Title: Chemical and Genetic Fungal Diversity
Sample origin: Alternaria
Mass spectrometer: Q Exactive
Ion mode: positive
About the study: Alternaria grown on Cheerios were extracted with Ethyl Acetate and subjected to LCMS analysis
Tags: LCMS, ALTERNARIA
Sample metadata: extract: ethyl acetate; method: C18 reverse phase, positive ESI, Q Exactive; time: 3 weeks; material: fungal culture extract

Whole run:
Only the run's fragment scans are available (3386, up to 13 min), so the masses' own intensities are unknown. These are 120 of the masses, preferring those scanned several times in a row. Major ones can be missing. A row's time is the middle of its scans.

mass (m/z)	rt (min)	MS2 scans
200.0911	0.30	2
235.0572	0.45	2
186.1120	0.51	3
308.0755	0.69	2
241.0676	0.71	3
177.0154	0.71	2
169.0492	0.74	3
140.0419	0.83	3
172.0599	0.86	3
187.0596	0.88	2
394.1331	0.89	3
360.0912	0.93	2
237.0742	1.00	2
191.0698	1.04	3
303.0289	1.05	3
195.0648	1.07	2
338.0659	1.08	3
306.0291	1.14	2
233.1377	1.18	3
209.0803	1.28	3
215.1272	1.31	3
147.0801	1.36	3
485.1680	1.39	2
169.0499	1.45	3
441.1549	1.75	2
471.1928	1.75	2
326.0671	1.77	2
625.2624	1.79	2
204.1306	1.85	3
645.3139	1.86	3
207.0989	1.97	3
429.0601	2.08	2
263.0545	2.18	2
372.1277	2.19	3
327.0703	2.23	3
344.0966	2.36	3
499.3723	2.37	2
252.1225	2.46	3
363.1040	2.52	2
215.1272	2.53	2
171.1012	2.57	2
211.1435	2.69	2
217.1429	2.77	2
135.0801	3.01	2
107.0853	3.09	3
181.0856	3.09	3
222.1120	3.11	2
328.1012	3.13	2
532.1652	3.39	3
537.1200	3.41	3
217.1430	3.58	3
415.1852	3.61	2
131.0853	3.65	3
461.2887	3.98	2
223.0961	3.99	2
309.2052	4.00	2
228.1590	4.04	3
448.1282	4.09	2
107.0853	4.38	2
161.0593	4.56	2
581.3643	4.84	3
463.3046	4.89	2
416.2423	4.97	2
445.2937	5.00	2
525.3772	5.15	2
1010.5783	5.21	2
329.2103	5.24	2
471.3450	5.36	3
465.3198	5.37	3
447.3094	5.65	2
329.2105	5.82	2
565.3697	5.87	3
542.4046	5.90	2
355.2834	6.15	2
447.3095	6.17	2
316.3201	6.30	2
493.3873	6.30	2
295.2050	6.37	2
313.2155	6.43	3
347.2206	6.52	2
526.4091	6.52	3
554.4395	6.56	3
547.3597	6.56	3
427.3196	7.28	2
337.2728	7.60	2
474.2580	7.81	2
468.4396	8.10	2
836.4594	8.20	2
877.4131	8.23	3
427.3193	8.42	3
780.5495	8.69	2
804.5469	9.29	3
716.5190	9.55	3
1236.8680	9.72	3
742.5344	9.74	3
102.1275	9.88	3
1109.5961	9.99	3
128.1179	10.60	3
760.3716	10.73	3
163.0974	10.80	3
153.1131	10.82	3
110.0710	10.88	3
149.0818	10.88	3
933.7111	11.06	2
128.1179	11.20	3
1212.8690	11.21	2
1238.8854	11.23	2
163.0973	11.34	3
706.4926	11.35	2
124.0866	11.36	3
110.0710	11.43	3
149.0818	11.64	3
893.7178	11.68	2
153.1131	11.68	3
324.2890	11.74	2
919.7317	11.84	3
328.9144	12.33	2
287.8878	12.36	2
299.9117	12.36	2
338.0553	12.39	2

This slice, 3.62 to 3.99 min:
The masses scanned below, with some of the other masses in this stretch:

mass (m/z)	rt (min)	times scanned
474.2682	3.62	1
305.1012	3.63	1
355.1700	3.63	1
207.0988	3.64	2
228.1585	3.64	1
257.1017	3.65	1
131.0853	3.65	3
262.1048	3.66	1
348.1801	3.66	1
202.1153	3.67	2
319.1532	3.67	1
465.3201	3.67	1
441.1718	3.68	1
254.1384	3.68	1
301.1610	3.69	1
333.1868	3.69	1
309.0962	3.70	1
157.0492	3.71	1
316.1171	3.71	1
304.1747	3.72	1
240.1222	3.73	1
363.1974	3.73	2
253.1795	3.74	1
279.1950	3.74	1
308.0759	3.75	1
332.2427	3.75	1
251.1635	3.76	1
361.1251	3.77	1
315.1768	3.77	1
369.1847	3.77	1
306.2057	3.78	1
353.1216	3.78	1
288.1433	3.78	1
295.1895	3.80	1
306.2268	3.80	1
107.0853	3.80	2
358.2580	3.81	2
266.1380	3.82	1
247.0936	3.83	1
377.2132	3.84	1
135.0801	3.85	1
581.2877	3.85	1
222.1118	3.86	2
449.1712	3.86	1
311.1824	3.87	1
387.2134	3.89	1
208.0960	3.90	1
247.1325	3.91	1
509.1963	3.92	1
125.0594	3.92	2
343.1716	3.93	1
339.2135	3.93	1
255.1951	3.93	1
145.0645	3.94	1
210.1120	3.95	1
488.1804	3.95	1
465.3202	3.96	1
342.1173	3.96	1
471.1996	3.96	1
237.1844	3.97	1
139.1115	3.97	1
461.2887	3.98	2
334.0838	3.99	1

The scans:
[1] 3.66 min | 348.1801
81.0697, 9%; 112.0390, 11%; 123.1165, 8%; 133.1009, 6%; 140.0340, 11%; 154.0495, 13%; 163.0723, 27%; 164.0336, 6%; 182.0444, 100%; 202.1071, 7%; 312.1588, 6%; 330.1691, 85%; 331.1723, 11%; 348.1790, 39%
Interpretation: C19H26NO5+; most likely C19H25NO5 as [M+H]+. No structure assigned.

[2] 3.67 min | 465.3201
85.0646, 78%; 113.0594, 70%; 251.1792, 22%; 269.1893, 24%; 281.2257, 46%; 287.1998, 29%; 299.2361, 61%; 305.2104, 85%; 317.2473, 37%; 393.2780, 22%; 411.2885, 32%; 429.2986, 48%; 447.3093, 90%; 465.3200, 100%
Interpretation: Ion formula C27H45O6+; adduct and structure open. Class: Steroids and steroid derivatives.

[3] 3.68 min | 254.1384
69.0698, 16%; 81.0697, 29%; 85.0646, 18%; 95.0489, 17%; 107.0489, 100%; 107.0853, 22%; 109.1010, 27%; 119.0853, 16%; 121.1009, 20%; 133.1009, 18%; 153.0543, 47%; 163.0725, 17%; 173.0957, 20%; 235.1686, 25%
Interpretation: C13H20NO4+; most likely C13H16O4 as [M+NH4]+. No structure assigned.
Candidates for C13H16O4 [M+NH4]+, with the chance of each: 2-[4-[(E)-4-hydroxy-3-methylbut-2-enoxy]phenyl]acetic acid, CC(=CCOc1ccc(CC(=O)O)cc1)CO 0.13; other 0.87

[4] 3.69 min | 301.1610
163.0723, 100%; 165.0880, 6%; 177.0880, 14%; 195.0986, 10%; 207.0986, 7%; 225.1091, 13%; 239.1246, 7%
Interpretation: C11H21N6O4+; most likely C11H20N6O4 as [M+H]+. No structure assigned.
Candidates, with the chance of each: COCNc1nc(N(CO)COC)nc(N(CO)COC)n1 as [M+H-H2O]+ 0.18; COCNc1nc(NC(C)=O)nc(N(COC)COC)n1 as [M+H]+ 0.07; COCN(CO)c1nc(NCO)nc(N(COC)COC)n1 as [M+H-H2O]+ 0.06; COCNc1nc(N(C)COC)nc(N(C=O)COC)n1 as [M+H]+ 0.04; other 0.65

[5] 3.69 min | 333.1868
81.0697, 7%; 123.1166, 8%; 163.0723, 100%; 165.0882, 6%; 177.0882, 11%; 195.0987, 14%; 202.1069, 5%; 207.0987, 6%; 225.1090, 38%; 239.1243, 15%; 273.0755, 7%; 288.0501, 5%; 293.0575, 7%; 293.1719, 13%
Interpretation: C12H25N6O5+; most likely C12H24N6O5 as [M+H]+. No structure assigned.
Candidates for C12H24N6O5 [M+H]+, with the chance of each: COCN(COC)c1nc(NCO)nc(N(COC)COC)n1 0.47; COCNc1nc(N(CO)COC)nc(N(COC)COC)n1 0.30; other 0.23

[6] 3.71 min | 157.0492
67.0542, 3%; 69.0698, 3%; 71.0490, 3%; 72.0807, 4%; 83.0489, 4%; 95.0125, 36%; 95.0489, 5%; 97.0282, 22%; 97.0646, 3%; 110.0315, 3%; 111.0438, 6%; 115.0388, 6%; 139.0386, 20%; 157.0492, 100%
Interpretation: Ion formula C7H9O4+; adduct and structure open.

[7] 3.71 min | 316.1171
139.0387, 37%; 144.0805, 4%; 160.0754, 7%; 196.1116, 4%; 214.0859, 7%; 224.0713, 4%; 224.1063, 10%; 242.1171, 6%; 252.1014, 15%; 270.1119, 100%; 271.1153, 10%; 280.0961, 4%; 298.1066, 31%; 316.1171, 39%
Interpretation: C17H18NO5+; most likely C17H17NO5 as [M+H]+. No structure assigned.

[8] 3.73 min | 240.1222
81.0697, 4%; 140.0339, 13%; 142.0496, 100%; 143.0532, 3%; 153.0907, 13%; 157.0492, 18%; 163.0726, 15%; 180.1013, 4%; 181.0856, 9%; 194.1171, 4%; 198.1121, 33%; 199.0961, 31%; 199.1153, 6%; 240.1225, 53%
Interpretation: Ion formula C12H18NO4+; adduct and structure open.

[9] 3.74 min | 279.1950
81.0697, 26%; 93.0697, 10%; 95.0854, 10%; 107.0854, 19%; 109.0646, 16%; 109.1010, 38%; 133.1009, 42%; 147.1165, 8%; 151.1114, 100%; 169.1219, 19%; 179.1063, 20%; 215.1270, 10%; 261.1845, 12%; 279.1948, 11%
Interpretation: Ion formula C17H27O3+; adduct and structure open.

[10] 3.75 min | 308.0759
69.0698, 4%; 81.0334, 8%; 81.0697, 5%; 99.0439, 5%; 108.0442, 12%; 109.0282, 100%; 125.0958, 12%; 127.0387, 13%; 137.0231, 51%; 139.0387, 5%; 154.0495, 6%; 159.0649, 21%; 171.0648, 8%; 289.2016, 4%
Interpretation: Ion formula probably C14H14NO7+.

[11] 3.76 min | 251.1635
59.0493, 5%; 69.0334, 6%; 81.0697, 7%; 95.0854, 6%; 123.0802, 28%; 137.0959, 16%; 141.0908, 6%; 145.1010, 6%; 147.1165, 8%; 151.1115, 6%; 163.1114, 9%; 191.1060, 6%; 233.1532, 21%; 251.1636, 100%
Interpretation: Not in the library, but it fragments like 1-methyl-4-(6-methylhept-5-en-2-yl)-2,3-dioxabicyclo[2.2.2]oct-5-ene (CC(C)=CCCC(C)C12C=CC(C)(CC1)OO2) offset by +13.9793 = +O -H2. Formula C15H22O3, [M+H]+. The formula is firmer than the structure.

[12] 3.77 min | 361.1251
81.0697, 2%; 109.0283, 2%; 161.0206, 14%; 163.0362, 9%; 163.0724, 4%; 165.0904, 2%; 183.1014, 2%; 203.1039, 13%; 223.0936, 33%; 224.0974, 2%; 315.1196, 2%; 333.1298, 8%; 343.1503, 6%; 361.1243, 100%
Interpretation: Mass differences fit CO to 333.1298. Ion formula probably C17H22NaO7+.

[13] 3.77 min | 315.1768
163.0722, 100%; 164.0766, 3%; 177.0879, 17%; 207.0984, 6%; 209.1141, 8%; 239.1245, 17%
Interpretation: Comes out with scan 5, and together they fit one molecule, C12H24N6O5, as [M+H]+ there and [M+H-H2O]+ here. So this ion is probably C12H23N6O4+.

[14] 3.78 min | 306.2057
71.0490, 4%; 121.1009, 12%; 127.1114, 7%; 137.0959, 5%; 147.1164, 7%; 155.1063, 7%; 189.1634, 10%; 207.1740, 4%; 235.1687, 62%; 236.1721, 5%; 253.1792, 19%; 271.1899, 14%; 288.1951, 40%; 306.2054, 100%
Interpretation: Ion formula C18H28NO3+; adduct and structure open.

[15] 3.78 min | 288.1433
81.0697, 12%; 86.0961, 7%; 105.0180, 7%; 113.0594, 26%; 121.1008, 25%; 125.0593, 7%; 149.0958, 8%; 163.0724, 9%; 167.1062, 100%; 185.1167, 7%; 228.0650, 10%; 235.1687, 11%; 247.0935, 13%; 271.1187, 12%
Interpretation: C13H22NO6+; most likely C13H18O6 as [M+NH4]+. No structure assigned.

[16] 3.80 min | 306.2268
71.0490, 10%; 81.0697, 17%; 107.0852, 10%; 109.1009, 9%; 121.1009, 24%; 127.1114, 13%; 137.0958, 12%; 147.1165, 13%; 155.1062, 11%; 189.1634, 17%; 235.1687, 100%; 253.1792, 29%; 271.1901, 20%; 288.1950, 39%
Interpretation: C15H32NO5+; most likely C15H28O5 as [M+NH4]+. No structure assigned.

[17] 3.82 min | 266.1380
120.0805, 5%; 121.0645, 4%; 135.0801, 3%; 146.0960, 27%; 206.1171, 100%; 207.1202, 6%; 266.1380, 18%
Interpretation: Level 3: related to the [M+H]+ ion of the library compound, CC(Cc1ccccc1)NC(CC(=O)O)C(=O)O, with +CH2 (+14.0157 Da). Likely C14H19NO4, observed as [M+H]+. The formula is firmer than the structure.

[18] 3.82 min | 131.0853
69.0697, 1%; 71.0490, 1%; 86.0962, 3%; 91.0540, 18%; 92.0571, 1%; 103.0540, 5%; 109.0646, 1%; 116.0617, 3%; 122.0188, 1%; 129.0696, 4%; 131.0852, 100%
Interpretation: Formula only (level 4): ion C10H11+; adduct uncertain.

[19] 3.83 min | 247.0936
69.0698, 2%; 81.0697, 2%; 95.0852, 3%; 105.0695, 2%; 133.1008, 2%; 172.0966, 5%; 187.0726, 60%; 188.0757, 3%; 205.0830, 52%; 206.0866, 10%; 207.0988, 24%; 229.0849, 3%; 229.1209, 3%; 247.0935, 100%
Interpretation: C12H16NaO4+; most likely C12H16O4 as [M+Na]+. No structure assigned.

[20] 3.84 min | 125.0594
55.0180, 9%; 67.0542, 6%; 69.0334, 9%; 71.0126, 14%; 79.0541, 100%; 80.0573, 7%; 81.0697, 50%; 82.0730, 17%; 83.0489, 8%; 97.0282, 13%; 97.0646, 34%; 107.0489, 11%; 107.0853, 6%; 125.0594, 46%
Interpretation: Ion formula C7H9O2+; adduct and structure open.

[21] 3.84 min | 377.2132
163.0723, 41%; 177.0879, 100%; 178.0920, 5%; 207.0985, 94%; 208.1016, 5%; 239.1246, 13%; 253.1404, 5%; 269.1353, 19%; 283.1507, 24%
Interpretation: Level 2: C14H28N6O6 | [M+H]+ | c1(N(COC)COC)nc(N(CO)COC)nc(N(COC)COC)n1

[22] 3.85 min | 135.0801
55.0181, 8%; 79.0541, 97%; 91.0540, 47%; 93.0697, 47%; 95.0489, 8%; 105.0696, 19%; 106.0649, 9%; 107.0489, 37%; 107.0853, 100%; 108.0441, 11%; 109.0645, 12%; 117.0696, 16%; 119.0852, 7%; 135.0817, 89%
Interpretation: Ion formula C9H11O+; adduct and structure open.

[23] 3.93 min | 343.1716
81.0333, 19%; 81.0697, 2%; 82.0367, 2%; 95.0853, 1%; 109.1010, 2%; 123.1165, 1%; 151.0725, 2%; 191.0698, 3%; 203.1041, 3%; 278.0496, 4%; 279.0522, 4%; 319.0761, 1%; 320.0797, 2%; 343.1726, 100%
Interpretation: Ion formula probably C15H28NaO7+. Another ion of the same compound would help confirm this.

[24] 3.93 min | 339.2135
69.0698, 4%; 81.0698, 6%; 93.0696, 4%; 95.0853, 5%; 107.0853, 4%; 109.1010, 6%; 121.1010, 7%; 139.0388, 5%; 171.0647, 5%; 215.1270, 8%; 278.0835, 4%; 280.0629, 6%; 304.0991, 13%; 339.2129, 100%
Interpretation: Fragments with one fitting formula: 139.0388 C7H7O3+, 109.1010 C8H13+, 95.0853 C7H11+, 81.0698 C6H9+, 69.0698 C5H9+.

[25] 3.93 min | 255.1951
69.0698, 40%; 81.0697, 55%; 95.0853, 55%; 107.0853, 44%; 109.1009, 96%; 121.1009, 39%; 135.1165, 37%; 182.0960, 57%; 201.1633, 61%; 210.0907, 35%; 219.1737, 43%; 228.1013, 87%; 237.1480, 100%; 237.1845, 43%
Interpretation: Mass differences fit H2O to 237.1845, 2 H2O to 219.1737, 3 H2O to 201.1633. Ion formula C15H27O3+; adduct and structure open.

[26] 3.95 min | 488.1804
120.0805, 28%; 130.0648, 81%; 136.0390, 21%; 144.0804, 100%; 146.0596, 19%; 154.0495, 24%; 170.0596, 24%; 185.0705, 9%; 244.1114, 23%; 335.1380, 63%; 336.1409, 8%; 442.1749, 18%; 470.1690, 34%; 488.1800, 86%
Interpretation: C27H26N3O6+; most likely C27H25N3O6 as [M+H]+. No structure assigned. Class: Carboxylic acids and derivatives.

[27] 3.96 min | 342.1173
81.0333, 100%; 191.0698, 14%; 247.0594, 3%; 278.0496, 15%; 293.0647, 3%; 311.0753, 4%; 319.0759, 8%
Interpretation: Fragments with one fitting formula: 81.0333 C5H5O+. Ranked ion formulas (unconfirmed): C15H20NO8+ 0.51. The first would be C15H16O8 as [M+NH4]+.

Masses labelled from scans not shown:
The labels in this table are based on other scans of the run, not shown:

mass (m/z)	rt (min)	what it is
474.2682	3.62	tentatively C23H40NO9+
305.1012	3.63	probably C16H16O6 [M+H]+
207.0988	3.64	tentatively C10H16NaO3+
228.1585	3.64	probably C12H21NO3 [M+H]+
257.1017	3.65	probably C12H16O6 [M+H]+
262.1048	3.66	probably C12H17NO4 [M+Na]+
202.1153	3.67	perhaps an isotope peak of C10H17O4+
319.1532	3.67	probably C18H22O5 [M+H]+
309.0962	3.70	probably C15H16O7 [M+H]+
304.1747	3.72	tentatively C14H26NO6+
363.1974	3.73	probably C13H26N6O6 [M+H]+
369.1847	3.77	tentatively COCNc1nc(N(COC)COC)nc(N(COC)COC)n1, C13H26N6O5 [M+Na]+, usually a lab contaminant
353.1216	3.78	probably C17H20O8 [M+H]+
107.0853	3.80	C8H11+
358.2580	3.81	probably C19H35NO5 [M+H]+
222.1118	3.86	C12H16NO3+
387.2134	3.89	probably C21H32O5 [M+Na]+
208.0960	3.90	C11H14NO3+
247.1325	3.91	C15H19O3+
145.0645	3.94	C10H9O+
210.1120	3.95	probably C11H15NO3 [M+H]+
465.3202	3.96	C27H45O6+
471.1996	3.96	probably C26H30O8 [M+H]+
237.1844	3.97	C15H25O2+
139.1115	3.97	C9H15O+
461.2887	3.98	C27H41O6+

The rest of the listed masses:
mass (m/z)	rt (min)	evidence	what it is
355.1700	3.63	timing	probably [M+Na]+ of the molecule that gives 333.1868 (C12H24N6O5)
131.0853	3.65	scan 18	C10H11+
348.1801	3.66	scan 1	probably C19H25NO5 [M+H]+
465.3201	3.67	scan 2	C27H45O6+
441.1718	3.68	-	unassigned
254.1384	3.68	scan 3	probably C13H16O4 [M+NH4]+
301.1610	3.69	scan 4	probably C11H20N6O4 [M+H]+
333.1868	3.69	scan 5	probably C12H24N6O5 [M+H]+
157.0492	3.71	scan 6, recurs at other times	C7H9O4+ (perhaps background, or a peak's tail)
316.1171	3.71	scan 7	probably C17H17NO5 [M+H]+
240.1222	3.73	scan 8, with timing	probably [M+H]+ of the molecule that gives 262.1048 (C12H17NO4)
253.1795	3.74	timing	probably [M+H-2H2O]+ of the molecule that gives 306.2268 (C15H28O5)
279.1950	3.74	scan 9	C17H27O3+
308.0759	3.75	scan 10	tentatively C14H14NO7+
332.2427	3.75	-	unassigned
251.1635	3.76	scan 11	probably C15H22O3 [M+H]+
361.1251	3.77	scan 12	tentatively C17H22NaO7+
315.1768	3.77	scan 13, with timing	probably [M+H-H2O]+ of the molecule that gives 333.1868 (C12H24N6O5)
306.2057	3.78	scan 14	C18H28NO3+
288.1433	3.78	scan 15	probably C13H18O6 [M+NH4]+
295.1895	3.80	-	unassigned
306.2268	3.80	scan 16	probably C15H28O5 [M+NH4]+
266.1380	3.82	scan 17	probably C14H19NO4 [M+H]+
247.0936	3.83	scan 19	probably C12H16O4 [M+Na]+
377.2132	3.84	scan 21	putatively COCN(CO)c1nc(N(COC)COC)nc(N(COC)COC)n1, C14H28N6O6 [M+H]+, usually a lab contaminant
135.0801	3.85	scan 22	C9H11O+
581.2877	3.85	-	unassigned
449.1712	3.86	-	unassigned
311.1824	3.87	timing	probably [M+Na]+ of the molecule that gives 306.2268 (C15H28O5)
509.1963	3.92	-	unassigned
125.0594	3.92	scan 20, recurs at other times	C7H9O2+ (perhaps background, or a peak's tail)
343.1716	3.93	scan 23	tentatively C15H28NaO7+
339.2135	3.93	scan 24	unassigned
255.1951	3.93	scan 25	C15H27O3+
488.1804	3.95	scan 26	probably C27H25N3O6 [M+H]+
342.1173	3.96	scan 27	unassigned
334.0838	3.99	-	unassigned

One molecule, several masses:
- At 3.66 min, 2 masses probably come from one molecule, C12H17NO4: 262.1048 [M+Na]+ and 240.1222 [M+H]+.
- At 3.69 min, 3 masses probably come from one molecule, C12H24N6O5: 333.1868 [M+H]+, 355.1700 [M+Na]+ and 315.1768 [M+H-H2O]+.
- At 3.80 min, 3 masses probably come from one molecule, C15H28O5: 306.2268 [M+NH4]+, 311.1824 [M+Na]+ and 253.1795 [M+H-2H2O]+.